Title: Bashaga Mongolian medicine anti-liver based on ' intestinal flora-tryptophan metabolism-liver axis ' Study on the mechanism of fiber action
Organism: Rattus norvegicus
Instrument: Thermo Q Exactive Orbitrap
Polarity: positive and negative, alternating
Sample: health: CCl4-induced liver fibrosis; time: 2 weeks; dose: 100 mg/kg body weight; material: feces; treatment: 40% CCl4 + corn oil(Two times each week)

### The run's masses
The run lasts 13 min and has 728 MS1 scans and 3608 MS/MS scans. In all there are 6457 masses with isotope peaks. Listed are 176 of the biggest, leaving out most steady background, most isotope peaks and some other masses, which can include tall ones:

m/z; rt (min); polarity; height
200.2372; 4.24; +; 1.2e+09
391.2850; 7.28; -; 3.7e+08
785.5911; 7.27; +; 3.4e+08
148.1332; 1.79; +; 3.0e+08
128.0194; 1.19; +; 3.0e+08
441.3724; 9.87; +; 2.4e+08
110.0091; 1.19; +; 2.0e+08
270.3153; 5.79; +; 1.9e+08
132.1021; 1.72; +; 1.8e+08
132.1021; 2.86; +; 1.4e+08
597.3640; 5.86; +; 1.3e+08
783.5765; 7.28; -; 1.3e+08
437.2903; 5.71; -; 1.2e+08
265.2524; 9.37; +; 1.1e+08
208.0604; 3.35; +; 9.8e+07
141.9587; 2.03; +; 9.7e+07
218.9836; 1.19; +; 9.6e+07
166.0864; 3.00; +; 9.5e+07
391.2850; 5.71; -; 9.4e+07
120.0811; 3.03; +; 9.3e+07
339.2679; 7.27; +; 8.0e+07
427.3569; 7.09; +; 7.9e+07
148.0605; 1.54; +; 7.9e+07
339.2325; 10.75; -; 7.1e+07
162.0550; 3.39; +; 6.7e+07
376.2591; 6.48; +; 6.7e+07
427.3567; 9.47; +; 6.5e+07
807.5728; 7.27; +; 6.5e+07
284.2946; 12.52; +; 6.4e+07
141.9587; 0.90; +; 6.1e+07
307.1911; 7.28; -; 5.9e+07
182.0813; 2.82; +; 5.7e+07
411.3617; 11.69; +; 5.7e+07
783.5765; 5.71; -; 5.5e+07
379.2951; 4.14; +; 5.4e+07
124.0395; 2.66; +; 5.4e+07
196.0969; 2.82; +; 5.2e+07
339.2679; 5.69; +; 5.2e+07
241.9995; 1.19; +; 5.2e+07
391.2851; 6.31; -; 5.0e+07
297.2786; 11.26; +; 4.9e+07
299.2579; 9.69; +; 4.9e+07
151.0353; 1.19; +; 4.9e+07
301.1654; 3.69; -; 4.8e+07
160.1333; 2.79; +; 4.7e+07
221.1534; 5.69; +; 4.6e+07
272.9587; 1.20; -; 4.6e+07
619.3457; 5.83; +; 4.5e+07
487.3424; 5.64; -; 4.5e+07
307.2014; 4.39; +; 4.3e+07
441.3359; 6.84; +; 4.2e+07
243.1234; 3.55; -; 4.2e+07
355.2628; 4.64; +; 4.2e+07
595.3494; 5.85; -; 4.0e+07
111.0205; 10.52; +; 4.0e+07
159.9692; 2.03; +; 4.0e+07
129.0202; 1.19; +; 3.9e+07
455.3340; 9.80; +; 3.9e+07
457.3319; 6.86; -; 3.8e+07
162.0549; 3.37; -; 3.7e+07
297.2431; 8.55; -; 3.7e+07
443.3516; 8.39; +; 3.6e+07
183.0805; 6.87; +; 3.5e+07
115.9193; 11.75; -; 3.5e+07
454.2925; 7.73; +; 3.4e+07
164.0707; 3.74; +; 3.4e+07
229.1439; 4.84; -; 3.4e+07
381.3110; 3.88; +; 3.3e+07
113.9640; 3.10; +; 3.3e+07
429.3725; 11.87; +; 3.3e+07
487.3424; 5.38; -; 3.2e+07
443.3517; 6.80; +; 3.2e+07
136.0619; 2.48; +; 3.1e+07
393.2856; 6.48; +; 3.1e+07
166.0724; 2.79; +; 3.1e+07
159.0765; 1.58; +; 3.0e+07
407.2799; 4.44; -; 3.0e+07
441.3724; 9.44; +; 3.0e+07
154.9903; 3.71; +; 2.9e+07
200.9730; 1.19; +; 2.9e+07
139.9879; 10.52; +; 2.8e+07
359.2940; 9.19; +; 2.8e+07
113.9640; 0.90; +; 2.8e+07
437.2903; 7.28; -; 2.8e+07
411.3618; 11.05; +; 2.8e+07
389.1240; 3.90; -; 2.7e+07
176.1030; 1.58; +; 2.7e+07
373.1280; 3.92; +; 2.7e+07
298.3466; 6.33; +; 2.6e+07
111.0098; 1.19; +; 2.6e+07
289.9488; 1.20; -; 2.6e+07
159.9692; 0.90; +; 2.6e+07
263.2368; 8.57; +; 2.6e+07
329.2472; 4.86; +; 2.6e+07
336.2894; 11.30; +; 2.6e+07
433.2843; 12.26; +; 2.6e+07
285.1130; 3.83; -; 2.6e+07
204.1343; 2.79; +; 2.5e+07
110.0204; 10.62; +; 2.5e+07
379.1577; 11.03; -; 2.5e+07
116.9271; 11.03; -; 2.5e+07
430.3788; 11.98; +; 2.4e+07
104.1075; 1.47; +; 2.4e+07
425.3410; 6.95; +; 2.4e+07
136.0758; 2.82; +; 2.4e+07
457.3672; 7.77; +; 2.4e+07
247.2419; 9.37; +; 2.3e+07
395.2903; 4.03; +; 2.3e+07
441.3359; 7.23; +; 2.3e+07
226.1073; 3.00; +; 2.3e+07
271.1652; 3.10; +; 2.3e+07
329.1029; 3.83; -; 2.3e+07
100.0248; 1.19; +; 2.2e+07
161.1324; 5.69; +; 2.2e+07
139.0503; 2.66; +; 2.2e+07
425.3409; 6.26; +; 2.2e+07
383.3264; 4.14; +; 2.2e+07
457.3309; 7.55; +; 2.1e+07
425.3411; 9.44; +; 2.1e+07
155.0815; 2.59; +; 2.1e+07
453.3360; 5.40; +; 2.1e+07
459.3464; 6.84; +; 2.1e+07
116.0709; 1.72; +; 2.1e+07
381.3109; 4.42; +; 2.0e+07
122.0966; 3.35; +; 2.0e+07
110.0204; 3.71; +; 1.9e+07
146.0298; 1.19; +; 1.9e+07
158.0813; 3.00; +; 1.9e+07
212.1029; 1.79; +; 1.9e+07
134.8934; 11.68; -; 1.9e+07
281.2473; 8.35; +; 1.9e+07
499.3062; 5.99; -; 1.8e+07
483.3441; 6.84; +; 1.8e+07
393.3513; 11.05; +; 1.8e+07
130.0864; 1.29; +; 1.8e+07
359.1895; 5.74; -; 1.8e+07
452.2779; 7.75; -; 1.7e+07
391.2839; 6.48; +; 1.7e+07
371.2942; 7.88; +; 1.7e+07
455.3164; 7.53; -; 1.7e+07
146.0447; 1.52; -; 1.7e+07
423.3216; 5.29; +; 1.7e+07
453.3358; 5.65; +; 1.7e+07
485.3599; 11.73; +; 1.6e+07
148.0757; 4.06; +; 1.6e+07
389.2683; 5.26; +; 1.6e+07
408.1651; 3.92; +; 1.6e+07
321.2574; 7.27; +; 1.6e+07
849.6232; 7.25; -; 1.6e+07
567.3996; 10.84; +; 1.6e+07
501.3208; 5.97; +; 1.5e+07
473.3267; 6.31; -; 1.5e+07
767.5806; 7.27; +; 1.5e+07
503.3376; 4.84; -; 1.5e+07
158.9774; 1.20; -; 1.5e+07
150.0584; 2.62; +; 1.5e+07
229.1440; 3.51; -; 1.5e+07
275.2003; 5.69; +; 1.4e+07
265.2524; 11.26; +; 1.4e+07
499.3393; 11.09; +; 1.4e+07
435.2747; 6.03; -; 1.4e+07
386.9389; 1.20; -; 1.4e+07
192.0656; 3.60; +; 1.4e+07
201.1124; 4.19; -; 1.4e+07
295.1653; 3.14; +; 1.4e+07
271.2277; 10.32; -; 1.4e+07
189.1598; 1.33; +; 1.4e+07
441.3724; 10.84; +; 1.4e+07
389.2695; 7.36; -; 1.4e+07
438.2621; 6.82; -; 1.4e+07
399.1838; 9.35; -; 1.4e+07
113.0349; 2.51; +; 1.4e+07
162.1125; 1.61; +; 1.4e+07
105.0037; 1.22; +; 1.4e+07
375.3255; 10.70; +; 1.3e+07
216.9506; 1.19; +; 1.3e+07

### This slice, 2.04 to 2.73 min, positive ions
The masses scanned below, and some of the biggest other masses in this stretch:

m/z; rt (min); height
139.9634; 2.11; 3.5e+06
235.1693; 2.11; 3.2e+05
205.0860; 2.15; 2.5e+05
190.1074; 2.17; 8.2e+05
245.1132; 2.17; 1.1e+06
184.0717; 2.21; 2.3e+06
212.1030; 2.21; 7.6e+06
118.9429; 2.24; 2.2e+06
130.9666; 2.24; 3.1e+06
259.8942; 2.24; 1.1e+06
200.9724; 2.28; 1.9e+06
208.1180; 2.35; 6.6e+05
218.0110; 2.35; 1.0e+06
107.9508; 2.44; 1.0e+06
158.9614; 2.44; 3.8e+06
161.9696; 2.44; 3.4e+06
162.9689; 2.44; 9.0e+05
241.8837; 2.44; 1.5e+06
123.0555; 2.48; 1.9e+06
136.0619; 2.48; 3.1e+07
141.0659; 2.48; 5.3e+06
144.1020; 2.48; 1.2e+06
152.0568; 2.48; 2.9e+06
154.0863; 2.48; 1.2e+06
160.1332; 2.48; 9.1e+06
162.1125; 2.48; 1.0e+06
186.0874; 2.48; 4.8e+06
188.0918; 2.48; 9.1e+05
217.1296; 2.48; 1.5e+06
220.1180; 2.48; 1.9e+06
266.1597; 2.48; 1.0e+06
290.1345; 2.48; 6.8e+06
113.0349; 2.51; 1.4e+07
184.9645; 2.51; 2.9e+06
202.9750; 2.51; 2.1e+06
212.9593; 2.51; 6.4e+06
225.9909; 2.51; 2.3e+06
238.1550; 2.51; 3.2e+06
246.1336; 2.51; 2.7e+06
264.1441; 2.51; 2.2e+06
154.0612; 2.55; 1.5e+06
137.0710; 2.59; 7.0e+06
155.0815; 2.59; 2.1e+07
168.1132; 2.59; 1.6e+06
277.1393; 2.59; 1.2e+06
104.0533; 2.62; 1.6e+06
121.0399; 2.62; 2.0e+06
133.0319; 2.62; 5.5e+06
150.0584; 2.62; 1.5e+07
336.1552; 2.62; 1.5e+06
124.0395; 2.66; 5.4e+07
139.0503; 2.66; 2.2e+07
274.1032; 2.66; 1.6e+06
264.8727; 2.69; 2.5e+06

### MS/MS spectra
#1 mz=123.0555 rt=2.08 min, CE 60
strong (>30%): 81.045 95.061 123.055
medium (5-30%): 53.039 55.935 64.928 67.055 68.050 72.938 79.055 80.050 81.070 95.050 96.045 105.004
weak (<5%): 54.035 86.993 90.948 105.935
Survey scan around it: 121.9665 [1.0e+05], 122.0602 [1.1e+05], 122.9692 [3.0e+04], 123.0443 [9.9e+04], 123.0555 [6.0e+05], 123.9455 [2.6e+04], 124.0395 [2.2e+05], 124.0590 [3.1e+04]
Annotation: Ion formula C6H7N2O+; adduct and structure open. Confidence 1.00.
Peak assignments: 53.039: C4H5+ (loss of C2H2N2O); 54.035: C3H4N+ (loss of C3H3NO); 67.055: C5H7+ (loss of CN2O); 68.050: C4H6N+ (loss of C2HNO); 80.050: C5H6N+ (loss of HNCO); 81.045: C4H5N2+ (loss of C2H2O); 95.061: C5H7N2+ (loss of CO); 96.045: C5H6NO+ (loss of HCN); 123.055: C6H7N2O+ (precursor)

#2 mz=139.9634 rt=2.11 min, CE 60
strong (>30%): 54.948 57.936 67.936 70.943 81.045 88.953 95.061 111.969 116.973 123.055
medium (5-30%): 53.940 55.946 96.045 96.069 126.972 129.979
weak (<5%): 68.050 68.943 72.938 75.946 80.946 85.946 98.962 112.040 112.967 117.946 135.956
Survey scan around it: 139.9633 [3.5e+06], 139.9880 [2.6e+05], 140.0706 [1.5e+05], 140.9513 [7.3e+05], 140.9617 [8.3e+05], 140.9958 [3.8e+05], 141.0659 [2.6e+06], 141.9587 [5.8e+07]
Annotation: Likely inorganic or metal-containing ion. Confidence 0.80.

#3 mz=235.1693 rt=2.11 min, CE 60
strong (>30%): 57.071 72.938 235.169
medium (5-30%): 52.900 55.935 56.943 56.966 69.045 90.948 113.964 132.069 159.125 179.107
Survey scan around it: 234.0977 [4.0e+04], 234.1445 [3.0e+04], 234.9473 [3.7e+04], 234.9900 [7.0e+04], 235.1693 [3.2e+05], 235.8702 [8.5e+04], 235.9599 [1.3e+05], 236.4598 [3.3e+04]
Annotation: Likely formula C15H22O2 ([M+H]+, ion C15H23O2+). Confidence 0.97.
Ranked candidates for C15H22O2 [M+H]+: 3,5-Ditert-butyl-4-hydroxybenzaldehyde, CC(C)(C)c1cc(C=O)cc(C(C)(C)C)c1O, p=0.36; 3,5-Di-tert-butylsalicylaldehyde, CC(C)(C)c1cc(C=O)c(O)c(C(C)(C)C)c1, p=0.10; other, p=0.54
Peak assignments: 57.071: C4H9+; 179.107: C11H15O2+ (loss of C4H8); 235.169: C15H23O2+ (precursor)

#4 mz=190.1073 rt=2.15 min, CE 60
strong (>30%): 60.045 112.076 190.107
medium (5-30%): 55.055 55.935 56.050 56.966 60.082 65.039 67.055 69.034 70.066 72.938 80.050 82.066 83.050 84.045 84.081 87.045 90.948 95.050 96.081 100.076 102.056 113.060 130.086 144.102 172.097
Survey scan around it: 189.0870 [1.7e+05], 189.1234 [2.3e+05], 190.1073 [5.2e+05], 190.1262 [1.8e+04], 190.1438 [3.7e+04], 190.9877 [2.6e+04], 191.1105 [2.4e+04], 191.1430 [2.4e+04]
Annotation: Ion formula C8H16NO4+; adduct and structure open. Confidence 0.99.
Peak assignments: 55.055: C4H7+; 56.050: C3H6N+; 60.045: C2H6NO+; 60.082: C3H10N+; 65.039: C5H5+; 67.055: C5H7+; 69.034: C4H5O+; 70.066: C4H8N+; 80.050: C5H6N+; 82.066: C5H8N+; 83.050: C5H7O+; 84.045: C4H6NO+; 84.081: C5H10N+; 87.045: C4H7O2+; 95.050: C6H7O+; 96.081: C6H10N+ (loss of C2H6O4); 100.076: C5H10NO+ (loss of C3H6O3); 102.056: C4H8NO2+ (loss of C4H8O2); 112.076: C6H10NO+ (loss of C2H6O3); 113.060: C6H9O2+ (loss of C2H7NO2); 130.086: C6H12NO2+ (loss of C2H4O2); 144.102: C7H14NO2+ (loss of CH2O2); 172.097: C8H14NO3+ (loss of H2O); 190.107: C8H16NO4+ (precursor)

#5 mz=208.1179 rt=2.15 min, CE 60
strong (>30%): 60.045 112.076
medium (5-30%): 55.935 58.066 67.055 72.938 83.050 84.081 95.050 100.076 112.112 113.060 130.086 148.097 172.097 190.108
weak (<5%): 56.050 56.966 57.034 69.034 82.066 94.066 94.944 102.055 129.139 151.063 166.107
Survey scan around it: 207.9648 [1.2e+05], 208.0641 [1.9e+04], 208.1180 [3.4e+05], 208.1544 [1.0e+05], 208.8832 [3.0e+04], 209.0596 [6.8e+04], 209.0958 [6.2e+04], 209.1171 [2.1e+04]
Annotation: Likely formula C8H17NO5 ([M+H]+, ion C8H18NO5+). Confidence 0.97.
Ranked candidates for C8H17NO5 [M+H]+: N-[(2S,3R,4S,5R)-1,3,4,5-tetrahydroxyhexan-2-yl]acetamide, CC(=O)NC(CO)C(O)C(O)C(C)O, p=0.10; N-[(2S,3R,4S,5R)-3,4,5,6-tetrahydroxyhexan-2-yl]acetamide, CC(=O)NC(C)C(O)C(O)C(O)CO, p=0.04; other, p=0.86
Peak assignments: 56.050: C3H6N+; 57.034: C3H5O+; 58.066: C3H8N+; 60.045: C2H6NO+; 67.055: C5H7+; 82.066: C5H8N+; 83.050: C5H7O+; 84.081: C5H10N+; 94.066: C6H8N+; 95.050: C6H7O+; 100.076: C5H10NO+; 112.076: C6H10NO+; 112.112: C7H14N+ (loss of CH4O5); 113.060: C6H9O2+; 130.086: C6H12NO2+ (loss of C2H6O3); 148.097: C6H14NO3+ (loss of C2H4O2); 172.097: C8H14NO3+ (loss of 2 H2O); 190.108: C8H16NO4+ (loss of H2O)

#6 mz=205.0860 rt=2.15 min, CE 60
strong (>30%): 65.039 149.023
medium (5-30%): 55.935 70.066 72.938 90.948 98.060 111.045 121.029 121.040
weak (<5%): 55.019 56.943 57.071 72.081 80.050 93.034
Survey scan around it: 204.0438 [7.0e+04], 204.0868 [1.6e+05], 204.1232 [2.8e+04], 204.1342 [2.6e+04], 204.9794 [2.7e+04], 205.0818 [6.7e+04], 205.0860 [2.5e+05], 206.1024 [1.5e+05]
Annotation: [M+H-H2O]+ of C12H14O4: Monobutyl phthalate, CCCCOC(=O)c1ccccc1C(=O)O, or an isomer much like it. Confidence 0.91. Likely class: Benzene and substituted derivatives.
Ranked candidates for C12H14O4 [M+H-H2O]+: Monobutyl phthalate, CCCCOC(=O)c1ccccc1C(=O)O, p=0.47; other, p=0.53
Peak assignments: 65.039: C5H5+; 111.045: C6H7O2+ (loss of C6H6O); 121.029: C7H5O2+ (loss of C5H8O); 149.023: C8H5O3+ (loss of C4H8)

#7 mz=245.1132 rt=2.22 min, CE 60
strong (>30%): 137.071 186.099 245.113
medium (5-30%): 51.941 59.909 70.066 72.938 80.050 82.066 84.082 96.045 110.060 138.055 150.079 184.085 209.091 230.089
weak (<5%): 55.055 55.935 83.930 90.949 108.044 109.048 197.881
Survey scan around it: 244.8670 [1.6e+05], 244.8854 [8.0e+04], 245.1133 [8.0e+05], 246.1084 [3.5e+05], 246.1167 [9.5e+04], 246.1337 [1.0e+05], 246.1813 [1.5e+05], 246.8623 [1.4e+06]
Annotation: [M+H]+ of C10H16N2O5: palythine, COC1C(=N)CC(O)(CO)CC1=NCC(=O)O. Confidence 0.90.
Ranked candidates for C10H16N2O5 [M+H]+: palythine, COC1C(=N)CC(O)(CO)CC1=NCC(=O)O, p=0.90; other, p=0.10
Peak assignments: 55.055: C4H7+; 70.066: C4H8N+; 80.050: C5H6N+; 82.066: C5H8N+; 84.082: C5H10N+; 96.045: C5H6NO+; 108.044: C6H6NO+; 110.060: C6H8NO+; 137.071: C7H9N2O+; 138.055: C7H8NO2+; 150.079: C8H10N2O+•; 184.085: C8H12N2O3+•; 245.113: C10H17N2O5+ (precursor)

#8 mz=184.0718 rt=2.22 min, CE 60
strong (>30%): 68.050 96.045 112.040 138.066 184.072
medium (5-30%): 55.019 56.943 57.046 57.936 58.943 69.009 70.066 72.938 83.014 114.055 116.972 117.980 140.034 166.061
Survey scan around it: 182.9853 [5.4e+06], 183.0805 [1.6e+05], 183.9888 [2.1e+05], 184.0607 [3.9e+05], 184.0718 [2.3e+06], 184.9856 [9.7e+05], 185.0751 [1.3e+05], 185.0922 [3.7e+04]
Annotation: Likely formula C7H9N3O3 ([M+H]+, ion C7H10N3O3+). Confidence 0.92.
Ranked candidates for C7H9N3O3 [M+H]+: Cc1nc(N)[nH]c(=O)c1CC(=O)O, p=0.36; other, p=0.64
Peak assignments: 55.019: C3H3O+; 57.046: C2H5N2+; 68.050: C4H6N+; 69.009: C2HN2O+; 70.066: C4H8N+; 83.014: C4H3O2+; 96.045: C5H6NO+ (loss of C2H4N2O2); 112.040: C5H6NO2+ (loss of C2H4N2O); 114.055: C5H8NO2+ (loss of C2H2N2O); 138.066: C6H8N3O+ (loss of CH2O2); 140.034: C6H6NO3+ (loss of CH4N2); 166.061: C7H8N3O2+ (loss of H2O); 184.072: C7H10N3O3+ (precursor)

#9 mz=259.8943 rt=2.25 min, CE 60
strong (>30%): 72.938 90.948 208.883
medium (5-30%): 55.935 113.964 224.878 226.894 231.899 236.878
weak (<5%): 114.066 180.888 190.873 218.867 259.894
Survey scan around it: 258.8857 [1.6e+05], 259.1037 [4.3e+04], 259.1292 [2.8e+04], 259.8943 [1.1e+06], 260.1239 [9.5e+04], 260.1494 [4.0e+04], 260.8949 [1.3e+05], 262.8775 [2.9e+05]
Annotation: Likely inorganic or metal-containing ion. Confidence 0.80.

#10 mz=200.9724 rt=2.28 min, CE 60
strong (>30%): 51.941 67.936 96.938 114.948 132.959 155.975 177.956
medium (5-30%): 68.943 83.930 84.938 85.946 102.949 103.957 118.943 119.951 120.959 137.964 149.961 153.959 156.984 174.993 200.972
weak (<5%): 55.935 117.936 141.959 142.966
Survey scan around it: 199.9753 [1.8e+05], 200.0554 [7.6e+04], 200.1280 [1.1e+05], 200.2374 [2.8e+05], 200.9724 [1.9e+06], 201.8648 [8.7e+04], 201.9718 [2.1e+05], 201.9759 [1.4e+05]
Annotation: Likely inorganic or metal-containing ion. Confidence 0.80.

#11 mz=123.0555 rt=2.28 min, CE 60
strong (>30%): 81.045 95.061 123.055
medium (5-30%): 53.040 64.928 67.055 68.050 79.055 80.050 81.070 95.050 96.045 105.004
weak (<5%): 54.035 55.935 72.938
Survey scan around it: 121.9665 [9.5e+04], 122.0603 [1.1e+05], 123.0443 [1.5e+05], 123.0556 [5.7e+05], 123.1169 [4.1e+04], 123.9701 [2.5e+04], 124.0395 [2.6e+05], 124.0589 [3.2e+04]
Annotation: Ion formula C6H7N2O+; adduct and structure open. Confidence 1.00.
Peak assignments: 53.040: C4H5+ (loss of C2H2N2O); 54.035: C3H4N+ (loss of C3H3NO); 67.055: C5H7+ (loss of CN2O); 68.050: C4H6N+ (loss of C2HNO); 80.050: C5H6N+ (loss of HNCO); 81.045: C4H5N2+ (loss of C2H2O); 95.061: C5H7N2+ (loss of CO); 96.045: C5H6NO+ (loss of HCN); 123.055: C6H7N2O+ (precursor)

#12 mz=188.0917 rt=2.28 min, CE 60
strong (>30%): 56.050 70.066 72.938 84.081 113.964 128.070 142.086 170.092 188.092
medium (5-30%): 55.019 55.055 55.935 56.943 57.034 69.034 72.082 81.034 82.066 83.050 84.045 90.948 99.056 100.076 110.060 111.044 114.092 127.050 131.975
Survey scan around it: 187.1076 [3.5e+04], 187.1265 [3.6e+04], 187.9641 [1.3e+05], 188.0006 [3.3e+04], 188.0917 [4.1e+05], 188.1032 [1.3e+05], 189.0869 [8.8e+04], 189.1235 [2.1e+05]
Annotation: Likely formula C8H13NO4 ([M+H]+, ion C8H14NO4+). Confidence 0.79. Likely class: Carboxylic acids and derivatives. This scan alone may not settle the call.
Peak assignments: 55.019: C3H3O+; 55.055: C4H7+; 56.050: C3H6N+; 57.034: C3H5O+; 69.034: C4H5O+; 70.066: C4H8N+; 72.082: C4H10N+; 81.034: C5H5O+; 82.066: C5H8N+; 83.050: C5H7O+; 84.045: C4H6NO+; 84.081: C5H10N+; 100.076: C5H10NO+ (loss of C3H4O3); 110.060: C6H8NO+ (loss of C2H6O3); 111.044: C6H7O2+ (loss of C2H7NO2); 114.092: C6H12NO+ (loss of C2H2O3); 128.070: C6H10NO2+ (loss of C2H4O2); 142.086: C7H12NO2+ (loss of CH2O2); 188.092: C8H14NO4+ (precursor)

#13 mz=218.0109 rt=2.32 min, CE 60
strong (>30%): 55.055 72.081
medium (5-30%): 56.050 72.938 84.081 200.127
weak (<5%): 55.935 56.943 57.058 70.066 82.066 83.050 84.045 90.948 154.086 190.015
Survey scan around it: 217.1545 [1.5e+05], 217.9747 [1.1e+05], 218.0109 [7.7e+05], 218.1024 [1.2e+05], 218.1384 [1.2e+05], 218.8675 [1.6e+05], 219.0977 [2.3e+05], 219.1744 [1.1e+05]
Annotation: Unknown.

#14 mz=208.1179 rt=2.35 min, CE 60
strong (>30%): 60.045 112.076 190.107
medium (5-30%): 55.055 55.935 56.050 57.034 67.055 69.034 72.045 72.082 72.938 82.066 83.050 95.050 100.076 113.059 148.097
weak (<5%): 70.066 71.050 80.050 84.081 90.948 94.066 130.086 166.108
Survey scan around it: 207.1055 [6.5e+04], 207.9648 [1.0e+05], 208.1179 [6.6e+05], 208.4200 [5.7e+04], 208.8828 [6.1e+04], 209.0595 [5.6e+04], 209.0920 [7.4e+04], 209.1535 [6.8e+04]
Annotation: Likely formula C8H17NO5 ([M+H]+, ion C8H18NO5+). Confidence 0.98.
Ranked candidates for C8H17NO5 [M+H]+: N-[(2S,3R,4S,5R)-1,3,4,5-tetrahydroxyhexan-2-yl]acetamide, CC(=O)NC(CO)C(O)C(O)C(C)O, p=0.10; N-[(2S,3R,4S,5R)-3,4,5,6-tetrahydroxyhexan-2-yl]acetamide, CC(=O)NC(C)C(O)C(O)C(O)CO, p=0.04; other, p=0.86
Peak assignments: 55.055: C4H7+; 56.050: C3H6N+; 57.034: C3H5O+; 60.045: C2H6NO+; 67.055: C5H7+; 69.034: C4H5O+; 70.066: C4H8N+; 72.045: C3H6NO+; 72.082: C4H10N+; 82.066: C5H8N+; 83.050: C5H7O+; 95.050: C6H7O+; 100.076: C5H10NO+; 112.076: C6H10NO+; 113.059: C6H9O2+; 130.086: C6H12NO2+ (loss of C2H6O3); 148.097: C6H14NO3+ (loss of C2H4O2); 166.108: C6H16NO4+ (loss of C2H2O); 190.107: C8H16NO4+ (loss of H2O)

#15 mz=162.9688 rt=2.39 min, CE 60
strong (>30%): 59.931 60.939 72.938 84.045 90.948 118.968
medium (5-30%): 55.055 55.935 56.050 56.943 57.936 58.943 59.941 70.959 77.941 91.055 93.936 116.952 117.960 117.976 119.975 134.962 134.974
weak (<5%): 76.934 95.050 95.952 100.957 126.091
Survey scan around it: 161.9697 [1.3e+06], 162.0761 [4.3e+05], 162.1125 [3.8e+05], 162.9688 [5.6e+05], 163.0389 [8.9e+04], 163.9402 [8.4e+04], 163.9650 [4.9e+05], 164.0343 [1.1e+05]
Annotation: Likely inorganic or metal-containing ion. Confidence 0.80.

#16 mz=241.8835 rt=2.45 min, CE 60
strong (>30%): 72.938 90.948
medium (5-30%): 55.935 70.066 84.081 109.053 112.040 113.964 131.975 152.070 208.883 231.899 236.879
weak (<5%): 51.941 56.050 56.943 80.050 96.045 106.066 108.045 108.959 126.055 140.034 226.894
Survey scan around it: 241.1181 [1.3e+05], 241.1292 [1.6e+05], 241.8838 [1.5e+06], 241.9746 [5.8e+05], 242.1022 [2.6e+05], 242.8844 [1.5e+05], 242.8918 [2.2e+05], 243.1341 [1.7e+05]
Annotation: Likely inorganic or metal-containing ion. Confidence 0.80.

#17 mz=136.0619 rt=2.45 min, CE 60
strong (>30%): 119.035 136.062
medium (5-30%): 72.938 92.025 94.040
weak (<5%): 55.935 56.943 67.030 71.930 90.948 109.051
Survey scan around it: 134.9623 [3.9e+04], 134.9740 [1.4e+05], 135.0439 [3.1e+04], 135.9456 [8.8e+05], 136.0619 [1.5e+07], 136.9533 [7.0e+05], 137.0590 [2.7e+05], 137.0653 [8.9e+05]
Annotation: Ion formula C5H6N5+; adduct and structure open. Confidence 1.00. Likely class: Imidazopyrimidines.
Peak assignments: 67.030: C3H3N2+ (loss of C2H3N3); 92.025: C4H2N3+ (loss of CH4N2); 94.040: C4H4N3+ (loss of CH2N2); 109.051: C4H5N4+ (loss of HCN); 119.035: C5H3N4+ (loss of NH3); 136.062: C5H6N5+ (precursor)

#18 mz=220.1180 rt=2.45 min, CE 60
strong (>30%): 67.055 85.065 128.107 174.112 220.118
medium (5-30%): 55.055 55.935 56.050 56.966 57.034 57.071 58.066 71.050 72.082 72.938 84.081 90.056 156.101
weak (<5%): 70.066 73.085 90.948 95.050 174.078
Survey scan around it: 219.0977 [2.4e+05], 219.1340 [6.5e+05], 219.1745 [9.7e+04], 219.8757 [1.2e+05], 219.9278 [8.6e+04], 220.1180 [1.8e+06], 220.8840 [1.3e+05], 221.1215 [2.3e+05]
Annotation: Likely formula C9H17NO5 ([M+H]+, ion C9H18NO5+). Confidence 0.99. Likely class: Carboxylic acids and derivatives.
Peak assignments: 55.055: C4H7+; 56.050: C3H6N+; 57.034: C3H5O+; 57.071: C4H9+; 58.066: C3H8N+; 67.055: C5H7+; 71.050: C4H7O+; 72.082: C4H10N+; 84.081: C5H10N+; 85.065: C5H9O+; 90.056: C3H8NO2+; 128.107: C7H14NO+ (loss of C2H4O4); 174.112: C8H16NO3+ (loss of CH2O2); 220.118: C9H18NO5+ (precursor)

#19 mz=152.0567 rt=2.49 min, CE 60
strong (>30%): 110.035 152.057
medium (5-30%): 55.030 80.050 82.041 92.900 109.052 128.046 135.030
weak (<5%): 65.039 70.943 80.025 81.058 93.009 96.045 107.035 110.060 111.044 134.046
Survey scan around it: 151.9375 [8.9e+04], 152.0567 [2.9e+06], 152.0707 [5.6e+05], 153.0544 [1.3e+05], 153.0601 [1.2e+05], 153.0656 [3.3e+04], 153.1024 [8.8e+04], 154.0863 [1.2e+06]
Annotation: Ion formula C5H6N5O+; adduct and structure open. Confidence 1.00. Likely class: Imidazopyrimidines.
Peak assignments: 55.030: C2H3N2+ (loss of C3H3N3O); 80.025: C3H2N3+ (loss of C2H4N2O); 82.041: C3H4N3+ (loss of C2H2N2O); 93.009: C4HN2O+ (loss of CH5N3); 107.035: C4H3N4+ (loss of CH3NO); 110.035: C4H4N3O+ (loss of CH2N2); 134.046: C5H4N5+ (loss of H2O); 135.030: C5H3N4O+ (loss of NH3); 152.057: C5H6N5O+ (precursor)

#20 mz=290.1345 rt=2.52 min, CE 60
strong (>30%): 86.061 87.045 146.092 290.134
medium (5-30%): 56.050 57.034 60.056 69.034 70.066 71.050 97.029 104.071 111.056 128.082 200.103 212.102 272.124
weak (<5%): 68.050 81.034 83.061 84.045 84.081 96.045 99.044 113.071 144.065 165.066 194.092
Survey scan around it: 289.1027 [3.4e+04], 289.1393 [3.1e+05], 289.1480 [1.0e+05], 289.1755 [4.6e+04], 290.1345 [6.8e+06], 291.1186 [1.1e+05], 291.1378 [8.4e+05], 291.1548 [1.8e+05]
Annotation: Ion formula C11H20N3O6+; adduct and structure open. Confidence 0.98.
Peak assignments: 56.050: C3H6N+; 57.034: C3H5O+; 69.034: C4H5O+; 70.066: C4H8N+; 71.050: C4H7O+; 83.061: C4H7N2+; 86.061: C4H8NO+; 87.045: C4H7O2+; 97.029: C5H5O2+; 104.071: C4H10NO2+; 111.056: C5H7N2O+; 113.071: C5H9N2O+; 128.082: C5H10N3O+; 144.065: C6H10NO3+; 146.092: C5H12N3O2+; 165.066: C8H9N2O2+; 290.134: C11H20N3O6+ (precursor)

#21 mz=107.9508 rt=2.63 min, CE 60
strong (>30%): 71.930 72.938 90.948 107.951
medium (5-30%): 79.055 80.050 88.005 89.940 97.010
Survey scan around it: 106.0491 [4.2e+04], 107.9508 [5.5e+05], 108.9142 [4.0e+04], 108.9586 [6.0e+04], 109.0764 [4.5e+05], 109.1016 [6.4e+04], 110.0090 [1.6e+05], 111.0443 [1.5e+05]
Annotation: Likely inorganic or metal-containing ion. Confidence 0.80.

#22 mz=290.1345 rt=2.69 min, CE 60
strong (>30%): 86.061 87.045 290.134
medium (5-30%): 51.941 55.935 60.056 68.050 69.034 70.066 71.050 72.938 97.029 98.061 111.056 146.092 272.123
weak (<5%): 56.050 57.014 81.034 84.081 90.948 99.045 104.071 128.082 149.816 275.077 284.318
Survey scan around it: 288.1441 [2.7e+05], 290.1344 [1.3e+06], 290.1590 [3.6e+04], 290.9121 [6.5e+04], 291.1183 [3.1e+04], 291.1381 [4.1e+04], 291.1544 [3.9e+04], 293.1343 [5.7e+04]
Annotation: Ion formula C11H20N3O6+; adduct and structure open. Confidence 0.98.
Peak assignments: 56.050: C3H6N+; 68.050: C4H6N+; 69.034: C4H5O+; 70.066: C4H8N+; 71.050: C4H7O+; 81.034: C5H5O+; 84.081: C5H10N+; 86.061: C4H8NO+; 87.045: C4H7O2+; 97.029: C5H5O2+; 98.061: C5H8NO+; 99.045: C5H7O2+; 104.071: C4H10NO2+; 111.056: C5H7N2O+; 128.082: C5H10N3O+; 146.092: C5H12N3O2+; 290.134: C11H20N3O6+ (precursor)

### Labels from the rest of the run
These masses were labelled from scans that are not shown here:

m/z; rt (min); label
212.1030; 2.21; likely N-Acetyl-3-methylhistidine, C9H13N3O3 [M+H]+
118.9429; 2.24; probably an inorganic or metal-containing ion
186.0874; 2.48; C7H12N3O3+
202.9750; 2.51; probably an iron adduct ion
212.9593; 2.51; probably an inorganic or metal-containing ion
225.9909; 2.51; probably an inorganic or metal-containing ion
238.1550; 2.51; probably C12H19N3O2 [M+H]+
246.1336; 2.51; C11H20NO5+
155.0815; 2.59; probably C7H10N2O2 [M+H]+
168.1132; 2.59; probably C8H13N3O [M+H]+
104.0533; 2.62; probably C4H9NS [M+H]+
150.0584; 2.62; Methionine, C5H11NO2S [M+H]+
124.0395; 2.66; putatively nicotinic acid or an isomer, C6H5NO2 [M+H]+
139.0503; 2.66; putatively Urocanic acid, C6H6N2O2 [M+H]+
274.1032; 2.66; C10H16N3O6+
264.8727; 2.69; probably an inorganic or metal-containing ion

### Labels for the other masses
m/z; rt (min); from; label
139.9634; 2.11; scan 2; probably an inorganic or metal-containing ion
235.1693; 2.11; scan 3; probably C15H22O2 [M+H]+
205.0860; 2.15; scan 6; Monobutyl phthalate or an isomer, C12H14O4 [M+H-H2O]+, usually a lab contaminant
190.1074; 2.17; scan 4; C8H16NO4+
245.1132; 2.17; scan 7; palythine, C10H16N2O5 [M+H]+
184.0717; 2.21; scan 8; probably C7H9N3O3 [M+H]+
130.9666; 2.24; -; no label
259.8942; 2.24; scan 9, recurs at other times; probably an inorganic or metal-containing ion (perhaps background, or a peak's tail)
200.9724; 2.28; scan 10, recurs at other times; probably an inorganic or metal-containing ion (perhaps background, or a peak's tail)
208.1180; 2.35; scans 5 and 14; probably C8H17NO5 [M+H]+
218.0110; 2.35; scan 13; no label
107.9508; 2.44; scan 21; probably an inorganic or metal-containing ion
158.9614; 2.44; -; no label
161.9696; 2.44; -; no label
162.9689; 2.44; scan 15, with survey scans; probably an isotope peak of 159.9692
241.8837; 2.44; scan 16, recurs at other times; probably an inorganic or metal-containing ion (perhaps background, or a peak's tail)
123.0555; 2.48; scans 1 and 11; C6H7N2O+
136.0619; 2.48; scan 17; C5H6N5+
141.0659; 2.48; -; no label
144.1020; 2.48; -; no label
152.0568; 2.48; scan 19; C5H6N5O+
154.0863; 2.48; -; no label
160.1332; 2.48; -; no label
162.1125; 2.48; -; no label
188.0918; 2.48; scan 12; probably C8H13NO4 [M+H]+
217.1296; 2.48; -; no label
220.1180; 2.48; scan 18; probably C9H17NO5 [M+H]+
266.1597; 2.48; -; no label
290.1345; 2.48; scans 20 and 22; C11H20N3O6+
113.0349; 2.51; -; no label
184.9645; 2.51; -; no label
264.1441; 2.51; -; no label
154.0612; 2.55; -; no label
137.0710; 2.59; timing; probably [M+H-H2O]+ of the molecule that gives 155.0815 (C7H10N2O2)
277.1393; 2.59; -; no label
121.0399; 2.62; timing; probably [M+H-H2O]+ of the molecule that gives 139.0503 (putatively Urocanic acid)
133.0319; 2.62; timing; probably [M+H-NH3]+ of the molecule that gives 150.0584 (Methionine)
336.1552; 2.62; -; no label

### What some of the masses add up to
- At 2.59 min, 2 masses probably come from one molecule, C7H10N2O2: 155.0815 [M+H]+ and 137.0710 [M+H-H2O]+.
- At 2.62 min, 2 masses probably come from one molecule, Methionine (C5H11NO2S): 150.0584 [M+H]+ and 133.0319 [M+H-NH3]+.
- At 2.66 min, 2 masses probably come from one molecule, putatively Urocanic acid (C6H6N2O2): 139.0503 [M+H]+ and 121.0399 [M+H-H2O]+.